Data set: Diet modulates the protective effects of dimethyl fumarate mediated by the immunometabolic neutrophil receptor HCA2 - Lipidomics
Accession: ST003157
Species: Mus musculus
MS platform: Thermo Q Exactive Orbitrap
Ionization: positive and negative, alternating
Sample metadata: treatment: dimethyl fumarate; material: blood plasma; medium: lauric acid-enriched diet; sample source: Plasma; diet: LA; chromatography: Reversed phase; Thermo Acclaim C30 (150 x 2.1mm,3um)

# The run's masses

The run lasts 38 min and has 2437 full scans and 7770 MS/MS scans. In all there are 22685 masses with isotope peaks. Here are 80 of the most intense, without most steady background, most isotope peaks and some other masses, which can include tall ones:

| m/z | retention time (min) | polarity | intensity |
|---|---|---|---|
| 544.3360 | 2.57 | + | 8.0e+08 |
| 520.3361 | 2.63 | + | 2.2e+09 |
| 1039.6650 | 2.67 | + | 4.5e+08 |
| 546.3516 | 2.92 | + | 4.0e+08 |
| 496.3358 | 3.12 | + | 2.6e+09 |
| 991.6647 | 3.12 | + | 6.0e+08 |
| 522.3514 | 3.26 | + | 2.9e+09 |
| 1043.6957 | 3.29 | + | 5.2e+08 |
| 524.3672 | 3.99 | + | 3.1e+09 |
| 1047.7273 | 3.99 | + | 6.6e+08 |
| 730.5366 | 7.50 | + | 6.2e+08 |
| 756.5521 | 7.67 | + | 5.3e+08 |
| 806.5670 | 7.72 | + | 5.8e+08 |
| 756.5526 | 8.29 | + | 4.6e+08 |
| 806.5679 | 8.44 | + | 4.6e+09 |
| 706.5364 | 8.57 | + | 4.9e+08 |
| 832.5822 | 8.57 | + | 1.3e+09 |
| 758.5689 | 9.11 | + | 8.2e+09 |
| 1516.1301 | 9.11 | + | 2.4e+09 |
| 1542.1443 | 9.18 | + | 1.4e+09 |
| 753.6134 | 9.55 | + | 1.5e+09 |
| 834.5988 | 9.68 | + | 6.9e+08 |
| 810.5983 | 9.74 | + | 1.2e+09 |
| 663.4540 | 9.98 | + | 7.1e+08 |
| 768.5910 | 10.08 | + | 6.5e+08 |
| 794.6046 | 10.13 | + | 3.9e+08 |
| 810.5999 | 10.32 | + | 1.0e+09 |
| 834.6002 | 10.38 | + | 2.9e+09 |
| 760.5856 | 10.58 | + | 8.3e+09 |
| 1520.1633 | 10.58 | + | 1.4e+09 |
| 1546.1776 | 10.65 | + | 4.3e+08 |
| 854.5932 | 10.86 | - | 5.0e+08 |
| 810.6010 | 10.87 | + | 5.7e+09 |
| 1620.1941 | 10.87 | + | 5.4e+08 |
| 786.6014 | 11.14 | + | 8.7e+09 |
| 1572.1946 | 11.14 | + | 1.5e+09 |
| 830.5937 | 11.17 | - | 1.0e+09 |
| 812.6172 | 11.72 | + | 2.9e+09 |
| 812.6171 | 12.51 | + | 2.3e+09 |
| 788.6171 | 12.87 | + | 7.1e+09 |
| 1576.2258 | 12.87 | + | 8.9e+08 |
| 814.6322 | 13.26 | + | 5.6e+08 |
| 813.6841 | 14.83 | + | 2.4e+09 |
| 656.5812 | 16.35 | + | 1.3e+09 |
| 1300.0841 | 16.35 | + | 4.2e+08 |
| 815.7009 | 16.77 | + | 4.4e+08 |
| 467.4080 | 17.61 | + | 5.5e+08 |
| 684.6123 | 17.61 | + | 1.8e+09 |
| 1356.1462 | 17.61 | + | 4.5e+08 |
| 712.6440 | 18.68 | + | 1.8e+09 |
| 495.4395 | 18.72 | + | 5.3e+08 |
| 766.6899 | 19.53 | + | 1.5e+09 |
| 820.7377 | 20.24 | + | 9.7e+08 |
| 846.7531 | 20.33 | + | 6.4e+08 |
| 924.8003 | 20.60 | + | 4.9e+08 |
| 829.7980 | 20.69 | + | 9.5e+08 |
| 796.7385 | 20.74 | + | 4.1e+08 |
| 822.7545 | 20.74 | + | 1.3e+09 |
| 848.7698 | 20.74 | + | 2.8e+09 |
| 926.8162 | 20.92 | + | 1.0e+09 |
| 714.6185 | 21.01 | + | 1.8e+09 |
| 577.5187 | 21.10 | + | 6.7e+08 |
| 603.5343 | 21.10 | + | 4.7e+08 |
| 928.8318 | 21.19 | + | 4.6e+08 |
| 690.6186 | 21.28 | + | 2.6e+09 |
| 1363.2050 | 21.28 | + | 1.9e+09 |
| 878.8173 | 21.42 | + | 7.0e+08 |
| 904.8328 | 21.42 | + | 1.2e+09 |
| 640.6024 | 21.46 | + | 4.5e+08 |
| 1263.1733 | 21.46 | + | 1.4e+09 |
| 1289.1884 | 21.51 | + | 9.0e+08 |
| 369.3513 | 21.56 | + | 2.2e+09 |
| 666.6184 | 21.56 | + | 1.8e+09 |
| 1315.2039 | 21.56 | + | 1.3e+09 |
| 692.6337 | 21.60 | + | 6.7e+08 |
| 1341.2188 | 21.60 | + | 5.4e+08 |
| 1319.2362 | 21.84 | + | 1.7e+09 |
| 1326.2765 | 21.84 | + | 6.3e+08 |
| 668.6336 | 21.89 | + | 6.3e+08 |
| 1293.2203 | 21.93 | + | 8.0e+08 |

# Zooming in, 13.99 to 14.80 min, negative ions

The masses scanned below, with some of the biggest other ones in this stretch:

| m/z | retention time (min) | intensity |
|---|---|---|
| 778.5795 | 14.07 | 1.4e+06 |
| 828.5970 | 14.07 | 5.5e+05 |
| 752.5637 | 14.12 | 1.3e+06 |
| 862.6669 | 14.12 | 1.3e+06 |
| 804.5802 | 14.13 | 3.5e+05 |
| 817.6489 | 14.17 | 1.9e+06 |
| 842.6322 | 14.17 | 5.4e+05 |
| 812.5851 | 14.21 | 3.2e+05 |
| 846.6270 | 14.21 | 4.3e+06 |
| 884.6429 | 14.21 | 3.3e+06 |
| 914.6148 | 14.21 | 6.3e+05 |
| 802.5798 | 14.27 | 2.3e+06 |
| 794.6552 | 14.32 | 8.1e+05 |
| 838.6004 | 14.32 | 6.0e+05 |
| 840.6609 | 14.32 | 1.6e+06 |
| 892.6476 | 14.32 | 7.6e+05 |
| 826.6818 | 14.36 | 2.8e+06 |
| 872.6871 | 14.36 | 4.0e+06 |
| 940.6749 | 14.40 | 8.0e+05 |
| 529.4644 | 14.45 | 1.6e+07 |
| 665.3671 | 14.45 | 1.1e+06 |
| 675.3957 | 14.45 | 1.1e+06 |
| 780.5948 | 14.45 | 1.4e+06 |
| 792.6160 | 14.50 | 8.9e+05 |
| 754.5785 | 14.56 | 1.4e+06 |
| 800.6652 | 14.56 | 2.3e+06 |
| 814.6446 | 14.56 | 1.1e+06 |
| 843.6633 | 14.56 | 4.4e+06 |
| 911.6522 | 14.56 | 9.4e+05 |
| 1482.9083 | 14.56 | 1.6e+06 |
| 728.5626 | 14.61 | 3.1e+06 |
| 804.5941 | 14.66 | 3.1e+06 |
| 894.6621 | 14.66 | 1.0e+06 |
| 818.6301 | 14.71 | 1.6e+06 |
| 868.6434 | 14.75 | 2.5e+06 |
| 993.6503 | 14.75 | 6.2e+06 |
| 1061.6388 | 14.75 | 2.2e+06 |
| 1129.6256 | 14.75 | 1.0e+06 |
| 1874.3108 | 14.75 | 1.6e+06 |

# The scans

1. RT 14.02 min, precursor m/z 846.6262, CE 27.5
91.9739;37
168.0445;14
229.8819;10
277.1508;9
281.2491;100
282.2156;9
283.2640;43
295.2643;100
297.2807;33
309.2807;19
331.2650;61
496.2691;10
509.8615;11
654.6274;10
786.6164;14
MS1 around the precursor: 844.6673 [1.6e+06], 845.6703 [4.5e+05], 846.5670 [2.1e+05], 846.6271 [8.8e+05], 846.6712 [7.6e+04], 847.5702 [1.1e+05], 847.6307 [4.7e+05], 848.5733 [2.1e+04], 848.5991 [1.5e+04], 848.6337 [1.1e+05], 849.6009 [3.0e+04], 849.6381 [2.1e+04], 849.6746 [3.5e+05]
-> Likely formula C45H88NO8P ([M+HCOO]-, ion C46H89NO10P-). Confidence 0.79. Class: Glycerophospholipids. A better scan would help confirm this.
Peak formulas, by exact mass:
  281.2491 = C18H33O2-
  283.2640 = C18H35O2-
  295.2643 = C19H35O2-
  297.2807 = C19H37O2-
  309.2807 = C20H37O2-
  331.2650 = C22H35O2-
  496.2691 = C22H43NO9P-

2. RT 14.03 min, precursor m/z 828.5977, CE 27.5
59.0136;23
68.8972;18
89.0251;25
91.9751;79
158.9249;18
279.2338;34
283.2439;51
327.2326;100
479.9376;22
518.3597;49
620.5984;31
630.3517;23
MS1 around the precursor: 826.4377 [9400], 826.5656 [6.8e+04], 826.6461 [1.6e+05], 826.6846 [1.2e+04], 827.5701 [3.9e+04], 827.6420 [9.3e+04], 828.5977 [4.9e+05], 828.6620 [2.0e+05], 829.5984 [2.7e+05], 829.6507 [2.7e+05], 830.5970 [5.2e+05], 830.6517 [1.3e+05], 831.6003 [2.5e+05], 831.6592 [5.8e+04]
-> A weak lead: PE O-44:8, C49H84NO7P, [M-H]-. A better scan would help confirm this. Confidence 0.51.
Peak formulas, by exact mass:
  59.0136 = C2H3O2-
  89.0251 = C3H5O3-
  279.2338 = C18H31O2-
  283.2439 = C21H31-
  518.3597 = C27H53NO6P-

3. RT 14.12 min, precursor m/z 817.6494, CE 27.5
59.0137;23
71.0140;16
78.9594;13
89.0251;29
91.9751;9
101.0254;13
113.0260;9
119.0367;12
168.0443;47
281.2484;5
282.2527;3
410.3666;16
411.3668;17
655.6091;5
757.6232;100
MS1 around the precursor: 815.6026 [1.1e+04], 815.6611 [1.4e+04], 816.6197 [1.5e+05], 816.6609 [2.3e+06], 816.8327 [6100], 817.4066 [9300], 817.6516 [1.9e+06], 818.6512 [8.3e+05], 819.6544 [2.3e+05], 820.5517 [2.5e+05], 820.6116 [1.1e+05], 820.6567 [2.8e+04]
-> Likely the lipid SM 39:1;O2 (C44H89N2O6P, [M+HCOO]-). Confidence 0.87.
Peak formulas, by exact mass:
  59.0137 = C2H3O2-
  71.0140 = C3H3O2-
  78.9594 = O3P-
  89.0251 = C3H5O3-
  101.0254 = C4H5O3-
  113.0260 = C5H5O3-
  119.0367 = C4H7O4-
  168.0443 = C4H11NO4P-
  281.2484 = C18H33O2-
  410.3666 = C25H48NO3-
  411.3668 = C29H47O-
  757.6232 = C43H86N2O6P-

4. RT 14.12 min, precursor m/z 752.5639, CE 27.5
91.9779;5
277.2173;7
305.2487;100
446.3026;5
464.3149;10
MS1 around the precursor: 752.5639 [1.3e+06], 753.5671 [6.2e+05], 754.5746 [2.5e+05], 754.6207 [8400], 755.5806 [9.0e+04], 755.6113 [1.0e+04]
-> Likely formula C43H80NO7P ([M-H]-, ion C43H79NO7P-). Confidence 0.97. Class: Glycerophospholipids.
Peak formulas, by exact mass:
  277.2173 = C18H29O2-
  305.2487 = C20H33O2-
  446.3026 = C23H45NO5P-
  464.3149 = C23H47NO6P-

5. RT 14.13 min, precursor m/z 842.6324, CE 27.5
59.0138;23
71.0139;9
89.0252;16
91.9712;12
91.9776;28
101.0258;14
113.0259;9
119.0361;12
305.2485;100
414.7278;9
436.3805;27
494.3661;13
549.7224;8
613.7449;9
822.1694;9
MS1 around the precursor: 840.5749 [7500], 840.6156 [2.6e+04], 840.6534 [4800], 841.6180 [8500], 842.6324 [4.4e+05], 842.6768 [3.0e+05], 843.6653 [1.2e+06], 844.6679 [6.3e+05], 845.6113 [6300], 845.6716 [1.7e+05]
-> Fragments with one fitting formula: 113.0259 C5H5O3-, 71.0139 C3H3O2-, 59.0138 C2H3O2-. No confident formula. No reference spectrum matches.

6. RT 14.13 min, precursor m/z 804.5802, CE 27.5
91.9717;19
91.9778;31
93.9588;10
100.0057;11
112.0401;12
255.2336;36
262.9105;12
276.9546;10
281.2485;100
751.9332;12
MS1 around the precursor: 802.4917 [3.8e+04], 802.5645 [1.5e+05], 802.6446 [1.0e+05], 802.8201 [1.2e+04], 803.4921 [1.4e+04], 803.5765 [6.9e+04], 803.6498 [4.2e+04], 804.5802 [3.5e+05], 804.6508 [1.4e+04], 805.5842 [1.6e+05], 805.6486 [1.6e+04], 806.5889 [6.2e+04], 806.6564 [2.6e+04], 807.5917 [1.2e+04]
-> Likely the lipid PE O-42:7 (C47H82NO7P, [M-H]-). The selected precursor is its M+2 isotope peak. Confidence 0.76.

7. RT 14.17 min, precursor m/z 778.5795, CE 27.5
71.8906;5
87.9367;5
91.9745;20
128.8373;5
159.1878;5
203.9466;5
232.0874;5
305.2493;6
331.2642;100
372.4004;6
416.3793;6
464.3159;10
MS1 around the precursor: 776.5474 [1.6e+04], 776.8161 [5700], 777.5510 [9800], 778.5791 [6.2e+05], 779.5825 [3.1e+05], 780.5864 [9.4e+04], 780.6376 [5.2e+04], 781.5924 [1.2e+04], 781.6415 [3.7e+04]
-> Likely the lipid PE O-40:5 (C45H82NO7P, [M-H]-). A better scan would help confirm this. Confidence 0.88.
Peak formulas, by exact mass:
  305.2493 = C20H33O2-
  331.2642 = C22H35O2-
  464.3159 = C23H47NO6P-

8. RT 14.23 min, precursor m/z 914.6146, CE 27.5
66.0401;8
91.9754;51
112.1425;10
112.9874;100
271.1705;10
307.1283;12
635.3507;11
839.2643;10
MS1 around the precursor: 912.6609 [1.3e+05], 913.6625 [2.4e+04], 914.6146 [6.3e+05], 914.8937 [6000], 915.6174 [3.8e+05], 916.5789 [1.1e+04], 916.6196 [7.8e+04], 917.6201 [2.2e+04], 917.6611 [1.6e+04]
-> This mass peaks at the same time as that of scan 1, and the two masses fit one molecule, C45H88NO8P, as [M+HCOO]- there and [M+HCOO+HCOONa]- here. The ion is then C47H90NNaO12P-.
Peak formulas, by exact mass:
  635.3507 = C29H57NaO11P-

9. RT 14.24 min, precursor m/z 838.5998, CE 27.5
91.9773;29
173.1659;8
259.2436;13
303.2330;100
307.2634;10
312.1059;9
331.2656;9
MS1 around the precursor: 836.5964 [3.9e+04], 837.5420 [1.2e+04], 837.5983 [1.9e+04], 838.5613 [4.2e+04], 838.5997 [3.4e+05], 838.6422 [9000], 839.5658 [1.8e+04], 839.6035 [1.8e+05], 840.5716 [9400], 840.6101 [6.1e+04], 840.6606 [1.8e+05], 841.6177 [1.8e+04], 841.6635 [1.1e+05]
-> Likely formula C46H84NO7P ([M+HCOO]-, ion C47H85NO9P-). Confidence 0.71. Class: Glycerophospholipids.
Peak formulas, by exact mass:
  259.2436 = C19H31-
  303.2330 = C20H31O2-
  307.2634 = C20H35O2-
  312.1059 = C21H14NO2-
  331.2656 = C22H35O2-

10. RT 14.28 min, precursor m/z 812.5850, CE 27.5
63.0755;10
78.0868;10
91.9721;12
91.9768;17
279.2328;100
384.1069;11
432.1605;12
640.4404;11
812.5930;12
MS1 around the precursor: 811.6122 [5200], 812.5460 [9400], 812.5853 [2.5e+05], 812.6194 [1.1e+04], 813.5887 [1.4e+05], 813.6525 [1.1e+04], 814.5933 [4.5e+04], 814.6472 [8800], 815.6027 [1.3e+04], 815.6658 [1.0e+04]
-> Ion formula probably C45H83NO9P-. A better scan would help confirm this. Confidence 0.70.
Peak formulas, by exact mass:
  279.2328 = C18H31O2-
  812.5930 = C45H83NO9P- (precursor)

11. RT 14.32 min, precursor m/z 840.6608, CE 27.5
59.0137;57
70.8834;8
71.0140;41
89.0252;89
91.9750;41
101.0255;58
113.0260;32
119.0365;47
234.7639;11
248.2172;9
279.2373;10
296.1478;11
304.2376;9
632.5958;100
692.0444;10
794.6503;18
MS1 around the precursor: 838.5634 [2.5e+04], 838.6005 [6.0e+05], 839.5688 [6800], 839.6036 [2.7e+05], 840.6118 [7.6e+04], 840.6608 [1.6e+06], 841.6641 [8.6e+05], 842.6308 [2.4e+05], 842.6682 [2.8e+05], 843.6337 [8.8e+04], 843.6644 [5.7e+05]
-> Ion formula probably C48H90NO10-. Confidence 0.65.
Peak formulas, by exact mass:
  59.0137 = C2H3O2-
  71.0140 = C3H3O2-
  89.0252 = C3H5O3-
  101.0255 = C4H5O3-
  113.0260 = C5H5O3-
  119.0365 = C4H7O4-
  296.1478 = C22H18N-
  632.5958 = C41H78NO3-
  794.6503 = C47H88NO8-

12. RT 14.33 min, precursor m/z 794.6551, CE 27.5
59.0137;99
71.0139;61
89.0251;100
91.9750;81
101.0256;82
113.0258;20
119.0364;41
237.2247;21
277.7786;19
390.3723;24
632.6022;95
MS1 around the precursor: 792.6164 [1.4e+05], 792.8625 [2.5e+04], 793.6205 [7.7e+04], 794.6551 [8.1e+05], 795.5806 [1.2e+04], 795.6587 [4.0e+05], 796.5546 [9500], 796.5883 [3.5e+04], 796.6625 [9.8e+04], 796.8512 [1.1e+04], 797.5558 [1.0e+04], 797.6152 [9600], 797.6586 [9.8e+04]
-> Lipid HexCer 41:2;O2 (C47H89NO8, [M-H]-); chains and positions are not fixed. Confidence 0.97.
Peak formulas, by exact mass:
  59.0137 = C2H3O2-
  71.0139 = C3H3O2-
  89.0251 = C3H5O3-
  101.0256 = C4H5O3-
  113.0258 = C5H5O3-
  119.0364 = C4H7O4-
  237.2247 = C16H29O-
  390.3723 = C26H48NO-
  632.6022 = C41H78NO3-

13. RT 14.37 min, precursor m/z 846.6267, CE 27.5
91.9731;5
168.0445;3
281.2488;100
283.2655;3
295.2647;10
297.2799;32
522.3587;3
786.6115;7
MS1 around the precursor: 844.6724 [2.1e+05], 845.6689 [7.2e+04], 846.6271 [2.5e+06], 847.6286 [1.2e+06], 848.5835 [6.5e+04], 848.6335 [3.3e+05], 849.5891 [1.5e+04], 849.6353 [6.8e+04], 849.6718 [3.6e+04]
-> Fragments are those of a phosphatidylcholine. Mass fits PC 18:1_19:0, C45H88NO8P, as [M+HCOO]-.
Peak formulas, by exact mass:
  281.2488 = C18H33O2-
  295.2647 = C19H35O2-
  297.2799 = C19H37O2-

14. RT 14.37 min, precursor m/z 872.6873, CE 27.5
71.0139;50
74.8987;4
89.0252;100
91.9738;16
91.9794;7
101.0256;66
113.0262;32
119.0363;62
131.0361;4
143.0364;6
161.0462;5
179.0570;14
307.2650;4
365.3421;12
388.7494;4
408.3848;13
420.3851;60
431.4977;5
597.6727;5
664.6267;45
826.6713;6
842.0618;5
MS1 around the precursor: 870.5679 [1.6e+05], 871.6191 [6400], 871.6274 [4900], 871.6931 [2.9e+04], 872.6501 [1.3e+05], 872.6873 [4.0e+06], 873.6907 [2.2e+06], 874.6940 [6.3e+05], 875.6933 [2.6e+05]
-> Ion formula probably C49H94NO11-. Confidence 0.81.
Peak formulas, by exact mass:
  71.0139 = C3H3O2-
  89.0252 = C3H5O3-
  101.0256 = C4H5O3-
  113.0262 = C5H5O3-
  119.0363 = C4H7O4-
  131.0361 = C5H7O4-
  143.0364 = C6H7O4-
  161.0462 = C6H9O5-
  179.0570 = C6H11O6-
  307.2650 = C20H35O2-
  365.3421 = C24H45O2-
  408.3848 = C26H50NO2-
  420.3851 = C27H50NO2-
  664.6267 = C42H82NO4-

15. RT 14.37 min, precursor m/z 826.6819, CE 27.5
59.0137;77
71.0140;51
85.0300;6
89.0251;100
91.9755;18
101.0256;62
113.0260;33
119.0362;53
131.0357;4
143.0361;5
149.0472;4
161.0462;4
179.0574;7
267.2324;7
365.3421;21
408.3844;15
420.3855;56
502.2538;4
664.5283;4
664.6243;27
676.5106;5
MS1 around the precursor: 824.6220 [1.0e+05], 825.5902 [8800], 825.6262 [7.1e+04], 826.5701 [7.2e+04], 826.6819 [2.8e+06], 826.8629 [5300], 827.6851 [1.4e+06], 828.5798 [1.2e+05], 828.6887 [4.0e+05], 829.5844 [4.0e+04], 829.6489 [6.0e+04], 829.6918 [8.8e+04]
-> Appears at about the same time as scan 14, and the two masses fit one molecule, C48H93NO9, as [M+HCOO]- there and [M-H]- here. Likely the lipid HexCer 42:1;O3 (C48H93NO9, [M-H]-). Confidence 0.89.
Peak formulas, by exact mass:
  59.0137 = C2H3O2-
  71.0140 = C3H3O2-
  85.0300 = C4H5O2-
  89.0251 = C3H5O3-
  101.0256 = C4H5O3-
  113.0260 = C5H5O3-
  119.0362 = C4H7O4-
  143.0361 = C6H7O4-
  149.0472 = C5H9O5-
  161.0462 = C6H9O5-
  179.0574 = C6H11O6-
  267.2324 = C17H31O2-
  365.3421 = C24H45O2-
  408.3844 = C26H50NO2-
  420.3855 = C27H50NO2-
  664.6243 = C42H82NO4-

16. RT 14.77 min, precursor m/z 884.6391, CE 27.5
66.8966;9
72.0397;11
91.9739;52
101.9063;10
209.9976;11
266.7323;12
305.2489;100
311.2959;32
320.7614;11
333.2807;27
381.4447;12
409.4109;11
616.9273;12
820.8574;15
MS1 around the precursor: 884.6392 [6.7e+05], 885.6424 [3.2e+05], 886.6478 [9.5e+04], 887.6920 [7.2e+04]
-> Likely the lipid PC 40:3 (C48H90NO8P, [M+HCOO]-). Confidence 0.71.
Peak formulas, by exact mass:
  209.9976 = C8H5NO4P-
  305.2489 = C20H33O2-
  311.2959 = C20H39O2-
  333.2807 = C22H37O2-
  381.4447 = C27H57-

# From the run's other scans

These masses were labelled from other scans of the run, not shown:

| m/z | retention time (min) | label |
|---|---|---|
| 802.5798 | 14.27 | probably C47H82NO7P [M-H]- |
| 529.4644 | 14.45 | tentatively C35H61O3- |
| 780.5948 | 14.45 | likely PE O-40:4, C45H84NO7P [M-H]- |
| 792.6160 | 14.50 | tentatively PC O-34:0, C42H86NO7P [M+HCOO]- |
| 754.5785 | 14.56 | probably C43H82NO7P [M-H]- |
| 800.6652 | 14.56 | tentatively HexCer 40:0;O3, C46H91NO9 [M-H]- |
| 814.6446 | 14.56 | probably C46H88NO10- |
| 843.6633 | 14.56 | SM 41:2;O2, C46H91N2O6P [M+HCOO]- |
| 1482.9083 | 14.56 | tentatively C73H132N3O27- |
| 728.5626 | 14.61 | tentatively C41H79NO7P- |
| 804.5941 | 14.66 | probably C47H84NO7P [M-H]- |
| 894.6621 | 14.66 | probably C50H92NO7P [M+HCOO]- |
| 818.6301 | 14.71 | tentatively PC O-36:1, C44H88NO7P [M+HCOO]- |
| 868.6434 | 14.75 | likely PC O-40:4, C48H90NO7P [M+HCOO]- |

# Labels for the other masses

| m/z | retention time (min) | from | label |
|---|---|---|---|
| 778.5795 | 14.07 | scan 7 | likely PE O-40:5, C45H82NO7P [M-H]- |
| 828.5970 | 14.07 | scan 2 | tentatively PE O-44:8, C49H84NO7P [M-H]- |
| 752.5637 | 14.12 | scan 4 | probably C43H80NO7P [M-H]- |
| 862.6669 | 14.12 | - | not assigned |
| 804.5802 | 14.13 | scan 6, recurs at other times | perhaps an isotope peak of C47H81NO7P- (perhaps background, or a peak's tail) |
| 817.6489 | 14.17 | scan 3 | likely SM 39:1;O2, C44H89N2O6P [M+HCOO]- |
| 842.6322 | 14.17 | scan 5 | not assigned |
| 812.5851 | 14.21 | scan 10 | tentatively C45H83NO9P- |
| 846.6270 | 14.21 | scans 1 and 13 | PC 18:1_19:0, C45H88NO8P [M+HCOO]- |
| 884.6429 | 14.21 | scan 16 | likely PC 40:3, C48H90NO8P [M+HCOO]- |
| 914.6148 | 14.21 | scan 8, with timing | probably [M+HCOO+HCOONa]- of the molecule that gives 846.6270 (PC 18:1_19:0) |
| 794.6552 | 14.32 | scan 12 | HexCer 41:2;O2, C47H89NO8 [M-H]- |
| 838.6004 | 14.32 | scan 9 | probably C46H84NO7P [M+HCOO]- |
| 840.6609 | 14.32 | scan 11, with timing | probably [M+HCOO]- of the molecule that gives 794.6552 (HexCer 41:2;O2) |
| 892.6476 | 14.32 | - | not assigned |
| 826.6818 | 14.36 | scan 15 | likely HexCer 42:1;O3, C48H93NO9 [M-H]- |
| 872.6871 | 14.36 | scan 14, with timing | probably [M+HCOO]- of the molecule that gives 826.6818 (likely HexCer 42:1;O3) |
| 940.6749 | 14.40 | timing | probably [M+CF3COO]- of the molecule that gives 826.6818 (likely HexCer 42:1;O3) |
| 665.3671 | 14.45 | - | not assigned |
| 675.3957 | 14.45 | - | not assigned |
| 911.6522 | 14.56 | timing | probably [M+HCOO+HCOONa]- of the molecule that gives 843.6633 (SM 41:2;O2) |
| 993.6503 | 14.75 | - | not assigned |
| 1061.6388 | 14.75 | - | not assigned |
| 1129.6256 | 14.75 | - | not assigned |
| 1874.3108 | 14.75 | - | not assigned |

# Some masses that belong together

- At 14.21 min, 2 masses probably come from one molecule, PC 18:1_19:0 (C45H88NO8P): 846.6270 [M+HCOO]- and 914.6148 [M+HCOO+HCOONa]-.
- At 14.32 min, 2 masses probably come from one molecule, HexCer 41:2;O2 (C47H89NO8): 794.6552 [M-H]- and 840.6609 [M+HCOO]-.
- At 14.36 min, 3 masses probably come from one molecule, likely HexCer 42:1;O3 (C48H93NO9): 826.6818 [M-H]-, 872.6871 [M+HCOO]- and 940.6749 [M+CF3COO]-.
- At 14.56 min, 2 masses probably come from one molecule, SM 41:2;O2 (C46H91N2O6P): 843.6633 [M+HCOO]- and 911.6522 [M+HCOO+HCOONa]-.